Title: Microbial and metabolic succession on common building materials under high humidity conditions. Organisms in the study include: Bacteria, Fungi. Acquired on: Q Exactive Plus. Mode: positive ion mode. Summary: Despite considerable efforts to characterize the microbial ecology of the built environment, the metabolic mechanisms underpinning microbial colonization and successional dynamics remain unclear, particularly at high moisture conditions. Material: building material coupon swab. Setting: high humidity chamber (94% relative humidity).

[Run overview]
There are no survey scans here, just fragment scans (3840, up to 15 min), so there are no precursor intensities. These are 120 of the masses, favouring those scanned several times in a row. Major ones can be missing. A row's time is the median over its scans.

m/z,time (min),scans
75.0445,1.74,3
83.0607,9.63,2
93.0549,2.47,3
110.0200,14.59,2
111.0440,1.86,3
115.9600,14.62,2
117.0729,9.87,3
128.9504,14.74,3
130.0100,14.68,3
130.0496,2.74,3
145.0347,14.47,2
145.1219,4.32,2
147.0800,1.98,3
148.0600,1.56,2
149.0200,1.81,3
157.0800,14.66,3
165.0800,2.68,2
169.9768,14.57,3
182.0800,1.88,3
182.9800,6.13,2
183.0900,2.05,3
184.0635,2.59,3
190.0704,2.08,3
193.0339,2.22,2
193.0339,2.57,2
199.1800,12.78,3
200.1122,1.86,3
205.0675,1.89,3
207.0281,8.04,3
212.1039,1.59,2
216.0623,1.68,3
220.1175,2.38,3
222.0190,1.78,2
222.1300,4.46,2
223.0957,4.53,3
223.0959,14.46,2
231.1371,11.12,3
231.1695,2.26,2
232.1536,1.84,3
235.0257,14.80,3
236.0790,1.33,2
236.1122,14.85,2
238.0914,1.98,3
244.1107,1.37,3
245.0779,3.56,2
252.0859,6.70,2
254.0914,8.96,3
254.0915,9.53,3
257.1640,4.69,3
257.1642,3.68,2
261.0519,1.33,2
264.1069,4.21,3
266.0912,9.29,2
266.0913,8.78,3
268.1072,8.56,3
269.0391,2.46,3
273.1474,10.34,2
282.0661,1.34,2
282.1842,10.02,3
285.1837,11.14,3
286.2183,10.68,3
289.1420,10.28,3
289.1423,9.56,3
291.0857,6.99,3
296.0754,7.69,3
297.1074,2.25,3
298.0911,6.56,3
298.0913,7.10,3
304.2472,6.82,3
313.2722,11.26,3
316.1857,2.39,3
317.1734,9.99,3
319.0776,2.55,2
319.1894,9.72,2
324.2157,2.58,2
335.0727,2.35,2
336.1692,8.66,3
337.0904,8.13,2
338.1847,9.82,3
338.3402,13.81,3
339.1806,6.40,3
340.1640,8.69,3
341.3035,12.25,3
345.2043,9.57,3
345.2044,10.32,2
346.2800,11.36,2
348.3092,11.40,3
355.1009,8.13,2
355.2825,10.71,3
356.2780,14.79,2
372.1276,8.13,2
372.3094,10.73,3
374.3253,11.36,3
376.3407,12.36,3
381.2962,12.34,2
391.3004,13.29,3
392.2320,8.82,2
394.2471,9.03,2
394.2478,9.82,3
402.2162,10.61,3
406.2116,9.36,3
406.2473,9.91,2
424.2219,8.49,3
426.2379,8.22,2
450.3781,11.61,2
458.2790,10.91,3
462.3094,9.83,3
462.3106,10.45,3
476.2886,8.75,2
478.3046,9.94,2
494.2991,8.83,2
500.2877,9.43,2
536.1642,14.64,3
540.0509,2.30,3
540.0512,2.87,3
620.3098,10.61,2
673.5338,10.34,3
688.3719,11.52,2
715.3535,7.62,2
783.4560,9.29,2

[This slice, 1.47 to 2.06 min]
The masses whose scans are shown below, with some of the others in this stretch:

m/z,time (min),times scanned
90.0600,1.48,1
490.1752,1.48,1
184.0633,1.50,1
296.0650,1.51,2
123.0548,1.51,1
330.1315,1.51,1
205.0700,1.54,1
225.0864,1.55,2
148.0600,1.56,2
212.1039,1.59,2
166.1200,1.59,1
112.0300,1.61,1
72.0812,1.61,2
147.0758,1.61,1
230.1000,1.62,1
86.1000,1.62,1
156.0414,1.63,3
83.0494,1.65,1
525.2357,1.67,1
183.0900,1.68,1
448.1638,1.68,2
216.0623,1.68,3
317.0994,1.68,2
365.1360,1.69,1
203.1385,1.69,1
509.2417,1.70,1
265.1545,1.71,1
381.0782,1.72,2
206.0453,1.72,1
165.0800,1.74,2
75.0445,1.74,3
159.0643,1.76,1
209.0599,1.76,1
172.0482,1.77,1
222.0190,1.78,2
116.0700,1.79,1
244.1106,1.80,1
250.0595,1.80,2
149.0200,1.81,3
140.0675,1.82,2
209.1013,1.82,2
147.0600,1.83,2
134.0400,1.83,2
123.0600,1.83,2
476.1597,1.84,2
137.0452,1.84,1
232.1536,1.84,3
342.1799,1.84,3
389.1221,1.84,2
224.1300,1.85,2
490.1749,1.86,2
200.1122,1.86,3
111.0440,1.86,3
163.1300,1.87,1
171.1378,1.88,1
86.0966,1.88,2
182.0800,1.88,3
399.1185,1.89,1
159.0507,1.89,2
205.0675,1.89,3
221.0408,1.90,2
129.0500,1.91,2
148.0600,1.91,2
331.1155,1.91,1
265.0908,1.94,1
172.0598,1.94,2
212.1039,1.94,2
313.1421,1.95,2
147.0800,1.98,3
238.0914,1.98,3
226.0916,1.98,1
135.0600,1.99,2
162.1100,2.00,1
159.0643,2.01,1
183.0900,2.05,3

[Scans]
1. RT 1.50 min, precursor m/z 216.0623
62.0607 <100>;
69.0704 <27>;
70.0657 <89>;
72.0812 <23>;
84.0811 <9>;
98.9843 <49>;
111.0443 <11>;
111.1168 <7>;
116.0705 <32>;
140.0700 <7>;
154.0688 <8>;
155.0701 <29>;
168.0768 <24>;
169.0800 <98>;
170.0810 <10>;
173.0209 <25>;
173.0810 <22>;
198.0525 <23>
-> Likely glycerol-3-phosphoethanolamine, NCCOP(=O)(O)OCC(O)CO (C5H14NO6P, [M+H]+). A better scan would help confirm this. (p = 0.79).
Candidates for C5H14NO6P [M+H]+, with the chance of each: glycerol-3-phosphoethanolamine, NCCOP(=O)(O)OCC(O)CO (0.79) | other (0.21)
Assigned peaks: 198.0525: C5H13NO5P+ (loss of H2O) | 173.0209: C3H10O6P+ (loss of C2H5N) | 116.0705: C5H10NO2+ | 98.9843: H4O4P+ | 84.0811: C5H10N+ | 72.0812: C4H10N+ | 70.0657: C4H8N+ | 69.0704: C5H9+ | 62.0607: C2H8NO+

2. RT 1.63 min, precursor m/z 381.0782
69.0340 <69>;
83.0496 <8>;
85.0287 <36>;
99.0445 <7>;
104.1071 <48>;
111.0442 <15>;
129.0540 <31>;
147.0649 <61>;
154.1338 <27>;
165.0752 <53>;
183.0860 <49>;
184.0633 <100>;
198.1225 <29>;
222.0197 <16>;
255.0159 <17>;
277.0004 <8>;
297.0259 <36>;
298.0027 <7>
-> Tentative composition C12H22KO11+. This ion alone may not settle the call. (p = 0.67).
Assigned peaks: 183.0860: C6H15O6+ | 165.0752: C6H13O5+ | 147.0649: C6H11O4+ | 129.0540: C6H9O3+ | 111.0442: C6H7O2+ | 99.0445: C5H7O2+ | 85.0287: C4H5O2+ | 83.0496: C5H7O+ | 69.0340: C4H5O+

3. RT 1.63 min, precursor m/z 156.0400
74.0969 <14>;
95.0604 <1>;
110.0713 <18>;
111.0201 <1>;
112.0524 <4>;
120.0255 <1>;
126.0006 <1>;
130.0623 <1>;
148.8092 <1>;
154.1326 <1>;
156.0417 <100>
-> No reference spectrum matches. No confident formula.

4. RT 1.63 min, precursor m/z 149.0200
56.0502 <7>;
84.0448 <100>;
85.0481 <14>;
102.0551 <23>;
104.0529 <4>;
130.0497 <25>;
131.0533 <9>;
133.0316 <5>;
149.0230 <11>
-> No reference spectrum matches. No confident formula.

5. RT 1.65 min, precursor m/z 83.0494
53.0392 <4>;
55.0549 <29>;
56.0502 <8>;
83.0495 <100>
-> The ion is C5H7O+. (p = 1.00).
Assigned peaks: 83.0495: C5H7O+ (precursor) | 55.0549: C4H7+ (loss of CO) | 53.0392: C4H5+ (loss of CH2O)

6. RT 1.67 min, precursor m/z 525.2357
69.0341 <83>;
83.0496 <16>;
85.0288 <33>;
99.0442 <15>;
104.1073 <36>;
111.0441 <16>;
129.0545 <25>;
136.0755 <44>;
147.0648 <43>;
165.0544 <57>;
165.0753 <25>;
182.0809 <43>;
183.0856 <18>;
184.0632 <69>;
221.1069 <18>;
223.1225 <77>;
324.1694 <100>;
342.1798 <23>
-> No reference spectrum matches. Candidate ion formulas, none certain: C24H37N4O7S+, score 0.08. Low-mass fragments fit 136.0755 C8H10NO+, 129.0545 C6H9O3+, 111.0441 C6H7O2+, 104.1073 C5H14NO+, 99.0442 C5H7O2+, 85.0288 C4H5O2+, 83.0496 C5H7O+, 69.0341 C4H5O+. Often a marker: 136.0755 (tyrosine immonium), 104.1073 (choline); isomers are possible.

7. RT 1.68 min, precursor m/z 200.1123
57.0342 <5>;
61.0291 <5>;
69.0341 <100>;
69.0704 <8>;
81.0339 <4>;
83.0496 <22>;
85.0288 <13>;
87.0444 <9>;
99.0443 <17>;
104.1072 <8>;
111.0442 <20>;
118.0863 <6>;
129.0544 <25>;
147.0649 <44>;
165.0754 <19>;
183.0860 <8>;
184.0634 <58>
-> The ion is C6H18NO6+. (p = 1.00). Class: Organooxygen compounds.
Assigned peaks: 183.0860: C6H15O6+ (loss of NH3) | 165.0754: C6H13O5+ (loss of H2O + NH3) | 147.0649: C6H11O4+ (loss of 2 H2O + NH3) | 129.0544: C6H9O3+ | 111.0442: C6H7O2+ | 99.0443: C5H7O2+ | 87.0444: C4H7O2+ | 85.0288: C4H5O2+ | 83.0496: C5H7O+ | 81.0339: C5H5O+ | 69.0704: C5H9+ | 69.0341: C4H5O+ | 61.0291: C2H5O2+ | 57.0342: C3H5O+

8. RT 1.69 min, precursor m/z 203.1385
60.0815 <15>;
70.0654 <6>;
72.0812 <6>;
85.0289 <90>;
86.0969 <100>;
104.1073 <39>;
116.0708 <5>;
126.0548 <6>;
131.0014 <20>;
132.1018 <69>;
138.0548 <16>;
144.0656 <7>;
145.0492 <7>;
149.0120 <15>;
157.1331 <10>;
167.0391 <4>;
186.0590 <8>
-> [M+H]+ of C9H18N2O3; a weak lead is Ala-Leu, CC(C)CC(NC(=O)C(C)N)C(=O)O or something close to it. (p = 0.61). Class: Carboxylic acids and derivatives.
Assigned peaks: 157.1331: C8H17N2O+ (loss of CH2O2) | 144.0656: C6H10NO3+ (loss of C3H9N) | 132.1018: C6H14NO2+ (loss of C3H5NO) | 126.0548: C6H8NO2+ | 116.0708: C5H10NO2+ (loss of C4H9NO) | 104.1073: C5H14NO+ (loss of C4H5NO2) | 86.0969: C5H12N+ | 85.0289: C4H5O2+ | 72.0812: C4H10N+ | 70.0654: C4H8N+ | 60.0815: C3H10N+

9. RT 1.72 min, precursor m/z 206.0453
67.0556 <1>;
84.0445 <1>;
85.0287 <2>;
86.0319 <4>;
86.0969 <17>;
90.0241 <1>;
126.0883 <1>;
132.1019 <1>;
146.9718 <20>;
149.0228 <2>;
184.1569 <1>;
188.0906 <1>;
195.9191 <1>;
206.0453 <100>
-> Likely choline sulfate, C[N+](C)(C)CCOS(=O)(=O)[O-] (C5H13NO4S, [M+Na]+). (p = 0.78). Class: Organic sulfuric acids and derivatives.
Candidates for C5H13NO4S [M+Na]+, with the chance of each: choline sulfate, C[N+](C)(C)CCOS(=O)(=O)[O-] (0.78) | other (0.22)
Assigned peaks: 206.0453: C5H13NNaO4S+ (precursor) | 146.9718: C2H4NaO4S+ (loss of C3H9N) | 126.0883: C5H13NNaO+ (loss of SO3) | 86.0969: C5H12N+ | 85.0287: C4H5O2+ | 84.0445: C4H6NO+

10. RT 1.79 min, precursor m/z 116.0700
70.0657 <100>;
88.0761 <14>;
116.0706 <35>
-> [M+H]+ of C5H9NO2: Proline, O=C(O)C1CCCN1. (p = 0.90). Class: Carboxylic acids and derivatives.
Candidates for C5H9NO2 [M+H]+, with the chance of each: Proline, O=C(O)C1CCCN1 (0.90) | other (0.10)
Assigned peaks: 116.0706: C5H10NO2+ (precursor) | 88.0761: C4H10NO+ (loss of CO) | 70.0657: C4H8N+ pyrrolinium (proline/pyrrolidine immonium)

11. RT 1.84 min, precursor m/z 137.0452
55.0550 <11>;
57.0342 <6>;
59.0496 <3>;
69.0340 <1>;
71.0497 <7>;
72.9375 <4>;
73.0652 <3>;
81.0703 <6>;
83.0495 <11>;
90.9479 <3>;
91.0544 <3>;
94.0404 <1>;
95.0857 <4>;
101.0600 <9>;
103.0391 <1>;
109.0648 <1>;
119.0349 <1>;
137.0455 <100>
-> Tentative composition C5H5N4O+. A better scan would help confirm this.

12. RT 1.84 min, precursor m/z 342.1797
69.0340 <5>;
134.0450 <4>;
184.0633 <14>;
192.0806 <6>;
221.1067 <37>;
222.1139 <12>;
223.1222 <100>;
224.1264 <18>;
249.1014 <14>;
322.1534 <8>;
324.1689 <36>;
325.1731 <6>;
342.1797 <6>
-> Ion C19H24N3O3+, likely [M+H]+ of C19H23N3O3; structure open. (p = 0.94).
Assigned peaks: 342.1797: C19H24N3O3+ (precursor) | 249.1014: C16H13N2O+ | 223.1222: C15H15N2+ | 221.1067: C15H13N2+ | 192.0806: C14H10N+ | 184.0633: C11H8N2O+• | 69.0340: C4H5O+

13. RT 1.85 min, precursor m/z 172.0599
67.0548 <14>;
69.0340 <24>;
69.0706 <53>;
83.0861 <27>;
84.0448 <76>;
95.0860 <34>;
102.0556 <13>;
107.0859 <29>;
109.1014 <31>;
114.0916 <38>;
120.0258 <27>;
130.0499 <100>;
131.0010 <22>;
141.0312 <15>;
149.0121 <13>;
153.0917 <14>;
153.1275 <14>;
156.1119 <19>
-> The ion is C7H10NO4+.

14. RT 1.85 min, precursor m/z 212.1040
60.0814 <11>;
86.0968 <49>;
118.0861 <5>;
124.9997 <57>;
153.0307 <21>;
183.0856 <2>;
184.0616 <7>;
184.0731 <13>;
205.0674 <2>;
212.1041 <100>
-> Likely 2-[ethoxy(hydroxy)phosphoryl]oxyethyl-trimethylazanium, CCOP(=O)(O)OCC[N+](C)(C)C (C7H19NO4P, [M]+). (p = 0.78).
Candidates for C7H19NO4P [M]+, with the chance of each: 2-[ethoxy(hydroxy)phosphoryl]oxyethyl-trimethylazanium, CCOP(=O)(O)OCC[N+](C)(C)C (0.78) | other (0.22)
Assigned peaks: 212.1041: C7H19NO4P+ (precursor) | 184.0731: C5H15NO4P+ phosphocholine head group | 153.0307: C4H10O4P+ (loss of C3H9N) | 124.9997: C2H6O4P+ (loss of C5H13N) | 86.0968: C5H12N+ | 60.0814: C3H10N+ protonated trimethylamine

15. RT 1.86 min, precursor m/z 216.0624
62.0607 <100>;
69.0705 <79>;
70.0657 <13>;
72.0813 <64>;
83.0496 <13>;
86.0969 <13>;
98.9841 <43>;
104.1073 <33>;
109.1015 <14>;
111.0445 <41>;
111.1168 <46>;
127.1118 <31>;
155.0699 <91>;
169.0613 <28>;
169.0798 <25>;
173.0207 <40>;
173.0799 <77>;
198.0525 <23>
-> Tentative composition C5H15NO6P+. (p = 0.78).
Assigned peaks: 198.0525: C5H13NO5P+ (loss of H2O) | 173.0207: C3H10O6P+ (loss of C2H5N) | 104.1073: C5H14NO+ | 98.9841: H4O4P+ | 86.0969: C5H12N+ | 83.0496: C5H7O+ | 72.0813: C4H10N+ | 70.0657: C4H8N+ | 69.0705: C5H9+ | 62.0607: C2H8NO+

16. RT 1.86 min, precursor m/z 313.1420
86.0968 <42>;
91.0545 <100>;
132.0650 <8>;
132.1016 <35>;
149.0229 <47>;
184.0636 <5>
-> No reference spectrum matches. No confident formula. Low-mass fragments fit 132.0650 C5H10NO3+, 91.0545 C7H7+, 86.0968 C5H12N+. Often a marker: 91.0545 (benzyl or tropylium), 86.0968 (leucine or isoleucine immonium); isomers are possible.

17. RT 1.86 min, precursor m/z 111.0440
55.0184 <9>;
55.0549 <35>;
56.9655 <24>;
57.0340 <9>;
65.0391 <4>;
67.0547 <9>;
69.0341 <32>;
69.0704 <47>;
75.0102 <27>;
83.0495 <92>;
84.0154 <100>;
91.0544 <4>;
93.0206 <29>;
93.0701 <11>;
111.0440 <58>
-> The ion is C6H7O2+. Possibly formed in the source.

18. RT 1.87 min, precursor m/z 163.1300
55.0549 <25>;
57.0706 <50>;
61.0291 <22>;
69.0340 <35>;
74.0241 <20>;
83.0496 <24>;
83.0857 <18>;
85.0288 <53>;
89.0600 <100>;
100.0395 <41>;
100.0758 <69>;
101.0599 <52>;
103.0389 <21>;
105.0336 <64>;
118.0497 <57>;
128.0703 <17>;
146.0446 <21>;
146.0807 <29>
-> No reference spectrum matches. No confident formula. Low-mass fragments fit 89.0600 C4H9O2+. Often a marker: 89.0600 (polyethylene glycol unit); isomers are possible.

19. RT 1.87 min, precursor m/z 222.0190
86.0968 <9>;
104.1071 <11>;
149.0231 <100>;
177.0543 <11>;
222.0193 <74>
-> Comes out with scan 9, and the two masses fit one molecule, C5H13NO4S, as [M+Na]+ there and [M+K]+ here. The ion is then C5H13KNO4S+.

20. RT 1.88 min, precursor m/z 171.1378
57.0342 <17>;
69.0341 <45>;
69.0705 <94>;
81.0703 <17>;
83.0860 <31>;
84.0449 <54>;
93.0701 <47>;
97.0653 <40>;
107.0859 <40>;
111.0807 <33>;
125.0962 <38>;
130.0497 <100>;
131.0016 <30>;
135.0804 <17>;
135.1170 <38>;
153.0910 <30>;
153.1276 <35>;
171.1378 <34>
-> Ion C10H19O2+, likely [M+H]+ of C10H18O2; structure open. (p = 0.96).
Assigned peaks: 171.1378: C10H19O2+ (precursor) | 153.1276: C10H17O+ (loss of H2O) | 135.1170: C10H15+ (loss of 2 H2O) | 125.0962: C8H13O+ (loss of C2H6O) | 111.0807: C7H11O+ (loss of C3H8O) | 107.0859: C8H11+ | 97.0653: C6H9O+ (loss of C4H10O) | 93.0701: C7H9+ | 83.0860: C6H11+ (loss of C4H8O2) | 81.0703: C6H9+ (loss of C4H10O2) | 69.0705: C5H9+ | 69.0341: C4H5O+ | 57.0342: C3H5O+

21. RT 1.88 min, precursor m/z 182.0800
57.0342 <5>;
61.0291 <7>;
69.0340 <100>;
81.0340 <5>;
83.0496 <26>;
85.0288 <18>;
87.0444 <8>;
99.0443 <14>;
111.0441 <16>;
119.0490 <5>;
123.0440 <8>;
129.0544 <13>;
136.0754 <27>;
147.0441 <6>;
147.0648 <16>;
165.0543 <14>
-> Likely Tyrosine, NC(Cc1ccc(O)cc1)C(=O)O (C9H11NO3, [M+H]+). (p = 0.88).
Candidates for C9H11NO3 [M+H]+, with the chance of each: Tyrosine, NC(Cc1ccc(O)cc1)C(=O)O (0.88) | other (0.12)
Assigned peaks: 165.0543: C9H9O3+ (loss of NH3) | 147.0441: C9H7O2+ (loss of H2O + NH3) | 136.0754: C8H10NO+ tyrosine immonium | 129.0544: C6H9O3+ (loss of C3H3N) | 123.0440: C7H7O2+ (loss of C2H5NO) | 119.0490: C8H7O+ (loss of CH5NO2) | 111.0441: C6H7O2+ (loss of C3H5NO) | 99.0443: C5H7O2+ (loss of C4H5NO) | 87.0444: C4H7O2+ (loss of C5H5NO) | 85.0288: C4H5O2+ (loss of C5H7NO) | 83.0496: C5H7O+ (loss of C4H5NO2) | 81.0340: C5H5O+ | 69.0340: C4H5O+ | 61.0291: C2H5O2+ | 57.0342: C3H5O+

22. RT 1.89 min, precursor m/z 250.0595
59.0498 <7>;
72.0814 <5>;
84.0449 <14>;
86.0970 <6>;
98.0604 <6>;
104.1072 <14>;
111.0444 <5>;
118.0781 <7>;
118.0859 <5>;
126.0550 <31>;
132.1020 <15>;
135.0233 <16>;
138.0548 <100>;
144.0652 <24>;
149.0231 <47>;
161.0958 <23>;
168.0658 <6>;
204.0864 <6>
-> Tentative composition C7H18KNO4P+. This ion alone may not settle the call.

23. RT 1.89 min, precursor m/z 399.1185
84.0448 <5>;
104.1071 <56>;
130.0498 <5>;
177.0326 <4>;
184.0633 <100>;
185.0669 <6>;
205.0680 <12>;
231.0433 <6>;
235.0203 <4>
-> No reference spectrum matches. No confident formula. Low-mass fragments fit 130.0498 C5H8NO3+, 104.1071 C5H14NO+. Often a marker: 104.1071 (choline); isomers are possible.

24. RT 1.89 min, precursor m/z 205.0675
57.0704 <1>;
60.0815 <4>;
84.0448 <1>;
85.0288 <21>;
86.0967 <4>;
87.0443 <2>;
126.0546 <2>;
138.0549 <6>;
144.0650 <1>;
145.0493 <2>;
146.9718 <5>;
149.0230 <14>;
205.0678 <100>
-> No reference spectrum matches. No confident formula.

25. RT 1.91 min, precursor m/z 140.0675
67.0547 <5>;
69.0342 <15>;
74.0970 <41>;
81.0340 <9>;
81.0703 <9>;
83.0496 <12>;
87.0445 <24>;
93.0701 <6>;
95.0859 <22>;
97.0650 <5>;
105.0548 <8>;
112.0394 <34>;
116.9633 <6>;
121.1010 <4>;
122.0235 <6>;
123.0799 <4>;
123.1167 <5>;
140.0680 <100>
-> Tentative composition C5H11NNaO2+. The call may need more than this one scan.

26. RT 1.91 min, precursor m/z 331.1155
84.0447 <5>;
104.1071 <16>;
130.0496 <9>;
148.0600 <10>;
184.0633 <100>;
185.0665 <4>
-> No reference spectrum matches. No confident formula. Low-mass fragments fit 130.0496 C5H8NO3+, 104.1071 C5H14NO+, 84.0447 C4H6NO+. Often a marker: 104.1071 (choline); isomers are possible.

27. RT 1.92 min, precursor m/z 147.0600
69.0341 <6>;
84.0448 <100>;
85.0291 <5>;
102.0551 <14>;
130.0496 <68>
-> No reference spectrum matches. No confident formula. Low-mass fragments fit 84.0448 C4H6NO+, 69.0341 C4H5O+. Often a marker: 84.0448 (glutamate or glutamine fragment); isomers are possible.

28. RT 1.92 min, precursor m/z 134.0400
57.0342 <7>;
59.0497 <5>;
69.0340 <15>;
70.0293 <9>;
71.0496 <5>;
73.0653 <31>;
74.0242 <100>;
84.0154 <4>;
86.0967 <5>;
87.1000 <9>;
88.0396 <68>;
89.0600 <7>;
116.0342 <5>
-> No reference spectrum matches. No confident formula. Low-mass fragments fit 89.0600 C4H9O2+, 73.0653 C4H9O+, 70.0293 C3H4NO+, 59.0497 C3H7O+, 57.0342 C3H5O+.

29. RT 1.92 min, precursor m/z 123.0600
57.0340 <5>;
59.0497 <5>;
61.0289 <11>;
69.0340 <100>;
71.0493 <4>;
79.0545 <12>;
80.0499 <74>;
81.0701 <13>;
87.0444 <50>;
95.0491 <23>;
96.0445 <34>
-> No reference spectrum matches. No confident formula. Low-mass fragments fit 59.0497 C3H7O+.

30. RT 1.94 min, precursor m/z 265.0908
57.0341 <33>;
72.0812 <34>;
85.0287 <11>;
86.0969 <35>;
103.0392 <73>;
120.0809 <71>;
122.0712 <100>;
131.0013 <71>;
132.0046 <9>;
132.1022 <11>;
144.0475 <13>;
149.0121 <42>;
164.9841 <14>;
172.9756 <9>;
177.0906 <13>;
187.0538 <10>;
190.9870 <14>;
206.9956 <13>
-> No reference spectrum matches. No confident formula. Mass differences fit C6H10O5 to 103.0392, C6H12O6 to 85.0287. Low-mass fragments fit 122.0712 C6H8N3+, 103.0392 C4H7O3+, 86.0969 C5H12N+, 85.0287 C4H5O2+, 72.0812 C4H10N+, 57.0341 C3H5O+. Often a marker: 86.0969 (leucine or isoleucine immonium); isomers are possible.

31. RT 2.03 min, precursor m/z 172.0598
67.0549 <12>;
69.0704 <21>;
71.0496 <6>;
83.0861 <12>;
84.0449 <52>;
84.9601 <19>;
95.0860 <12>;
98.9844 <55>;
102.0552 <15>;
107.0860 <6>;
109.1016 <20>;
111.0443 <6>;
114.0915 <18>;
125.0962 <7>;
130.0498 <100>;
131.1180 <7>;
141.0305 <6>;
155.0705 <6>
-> The ion is C7H10NO4+. (p = 0.99). Class: Carboxylic acids and derivatives.
Assigned peaks: 130.0498: C5H8NO3+ (loss of C2H2O) | 111.0443: C6H7O2+ (loss of CH3NO2) | 102.0552: C4H8NO2+ (loss of C3H2O2) | 84.0449: C4H6NO+ (loss of C3H4O3) | 71.0496: C4H7O+ | 69.0704: C5H9+ | 67.0549: C5H7+

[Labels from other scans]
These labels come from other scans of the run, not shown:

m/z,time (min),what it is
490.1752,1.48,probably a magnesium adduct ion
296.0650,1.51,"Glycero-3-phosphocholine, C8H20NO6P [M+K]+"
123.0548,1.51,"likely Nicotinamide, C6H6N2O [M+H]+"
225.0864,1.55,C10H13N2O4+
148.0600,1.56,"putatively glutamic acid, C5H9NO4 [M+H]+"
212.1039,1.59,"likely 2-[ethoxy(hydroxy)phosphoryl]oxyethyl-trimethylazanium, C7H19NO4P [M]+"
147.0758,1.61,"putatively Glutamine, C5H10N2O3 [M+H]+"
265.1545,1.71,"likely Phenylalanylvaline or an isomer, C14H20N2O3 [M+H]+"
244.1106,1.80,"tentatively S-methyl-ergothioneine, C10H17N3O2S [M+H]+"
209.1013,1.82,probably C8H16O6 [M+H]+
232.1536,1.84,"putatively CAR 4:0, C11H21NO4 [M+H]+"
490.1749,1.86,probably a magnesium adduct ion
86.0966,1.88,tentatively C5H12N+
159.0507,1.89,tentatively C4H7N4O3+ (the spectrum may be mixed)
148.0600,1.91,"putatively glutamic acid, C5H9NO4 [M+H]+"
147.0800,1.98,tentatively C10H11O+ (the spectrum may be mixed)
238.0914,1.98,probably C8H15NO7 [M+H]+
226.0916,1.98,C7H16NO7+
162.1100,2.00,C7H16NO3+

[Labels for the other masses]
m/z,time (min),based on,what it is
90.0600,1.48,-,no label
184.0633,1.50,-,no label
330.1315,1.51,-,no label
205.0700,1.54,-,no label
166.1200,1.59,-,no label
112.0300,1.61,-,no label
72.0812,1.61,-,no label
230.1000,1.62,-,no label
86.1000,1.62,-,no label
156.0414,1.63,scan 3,no label
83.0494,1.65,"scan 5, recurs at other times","C5H7O+ (perhaps background, or a peak's tail)"
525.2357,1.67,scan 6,no label
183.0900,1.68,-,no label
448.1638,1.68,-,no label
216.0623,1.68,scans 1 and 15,"likely glycerol-3-phosphoethanolamine, C5H14NO6P [M+H]+"
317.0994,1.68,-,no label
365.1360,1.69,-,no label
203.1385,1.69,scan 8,"tentatively Ala-Leu or an isomer, C9H18N2O3 [M+H]+"
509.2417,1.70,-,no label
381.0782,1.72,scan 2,tentatively C12H22KO11+
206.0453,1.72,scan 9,"likely choline sulfate, C5H13NO4S [M+Na]+"
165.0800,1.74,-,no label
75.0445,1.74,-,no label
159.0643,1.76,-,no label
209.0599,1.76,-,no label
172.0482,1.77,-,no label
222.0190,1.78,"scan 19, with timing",probably [M+K]+ of the molecule that gives 206.0453 (likely choline sulfate)
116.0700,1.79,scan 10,"Proline, C5H9NO2 [M+H]+"
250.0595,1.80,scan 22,tentatively C7H18KNO4P+
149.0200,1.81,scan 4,no label
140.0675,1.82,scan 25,tentatively C5H11NNaO2+
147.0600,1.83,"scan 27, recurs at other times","no label (perhaps background, or a peak's tail)"
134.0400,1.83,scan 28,no label
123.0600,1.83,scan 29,no label
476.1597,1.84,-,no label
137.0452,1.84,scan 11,tentatively C5H5N4O+
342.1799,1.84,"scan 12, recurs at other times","probably C19H23N3O3 [M+H]+ (perhaps background, or a peak's tail)"
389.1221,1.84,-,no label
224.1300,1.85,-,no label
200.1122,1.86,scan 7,C6H18NO6+
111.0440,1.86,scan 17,probably C6H7O2+
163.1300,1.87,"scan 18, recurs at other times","no label (perhaps background, or a peak's tail)"
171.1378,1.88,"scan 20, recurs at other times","probably C10H18O2 [M+H]+ (perhaps background, or a peak's tail)"
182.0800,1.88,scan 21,"likely Tyrosine, C9H11NO3 [M+H]+"
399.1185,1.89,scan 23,no label
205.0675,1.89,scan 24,no label
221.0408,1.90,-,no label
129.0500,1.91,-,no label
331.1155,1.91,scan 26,no label
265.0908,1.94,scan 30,no label
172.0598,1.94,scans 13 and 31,probably C7H10NO4+
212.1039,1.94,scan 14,"likely 2-[ethoxy(hydroxy)phosphoryl]oxyethyl-trimethylazanium, C7H19NO4P [M]+"
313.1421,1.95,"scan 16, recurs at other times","no label (perhaps background, or a peak's tail)"
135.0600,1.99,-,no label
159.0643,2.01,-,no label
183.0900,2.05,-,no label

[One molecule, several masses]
- At 1.72 min, 2 masses probably come from one molecule, likely choline sulfate (C5H13NO4S): 206.0453 [M+Na]+ and 222.0190 [M+K]+.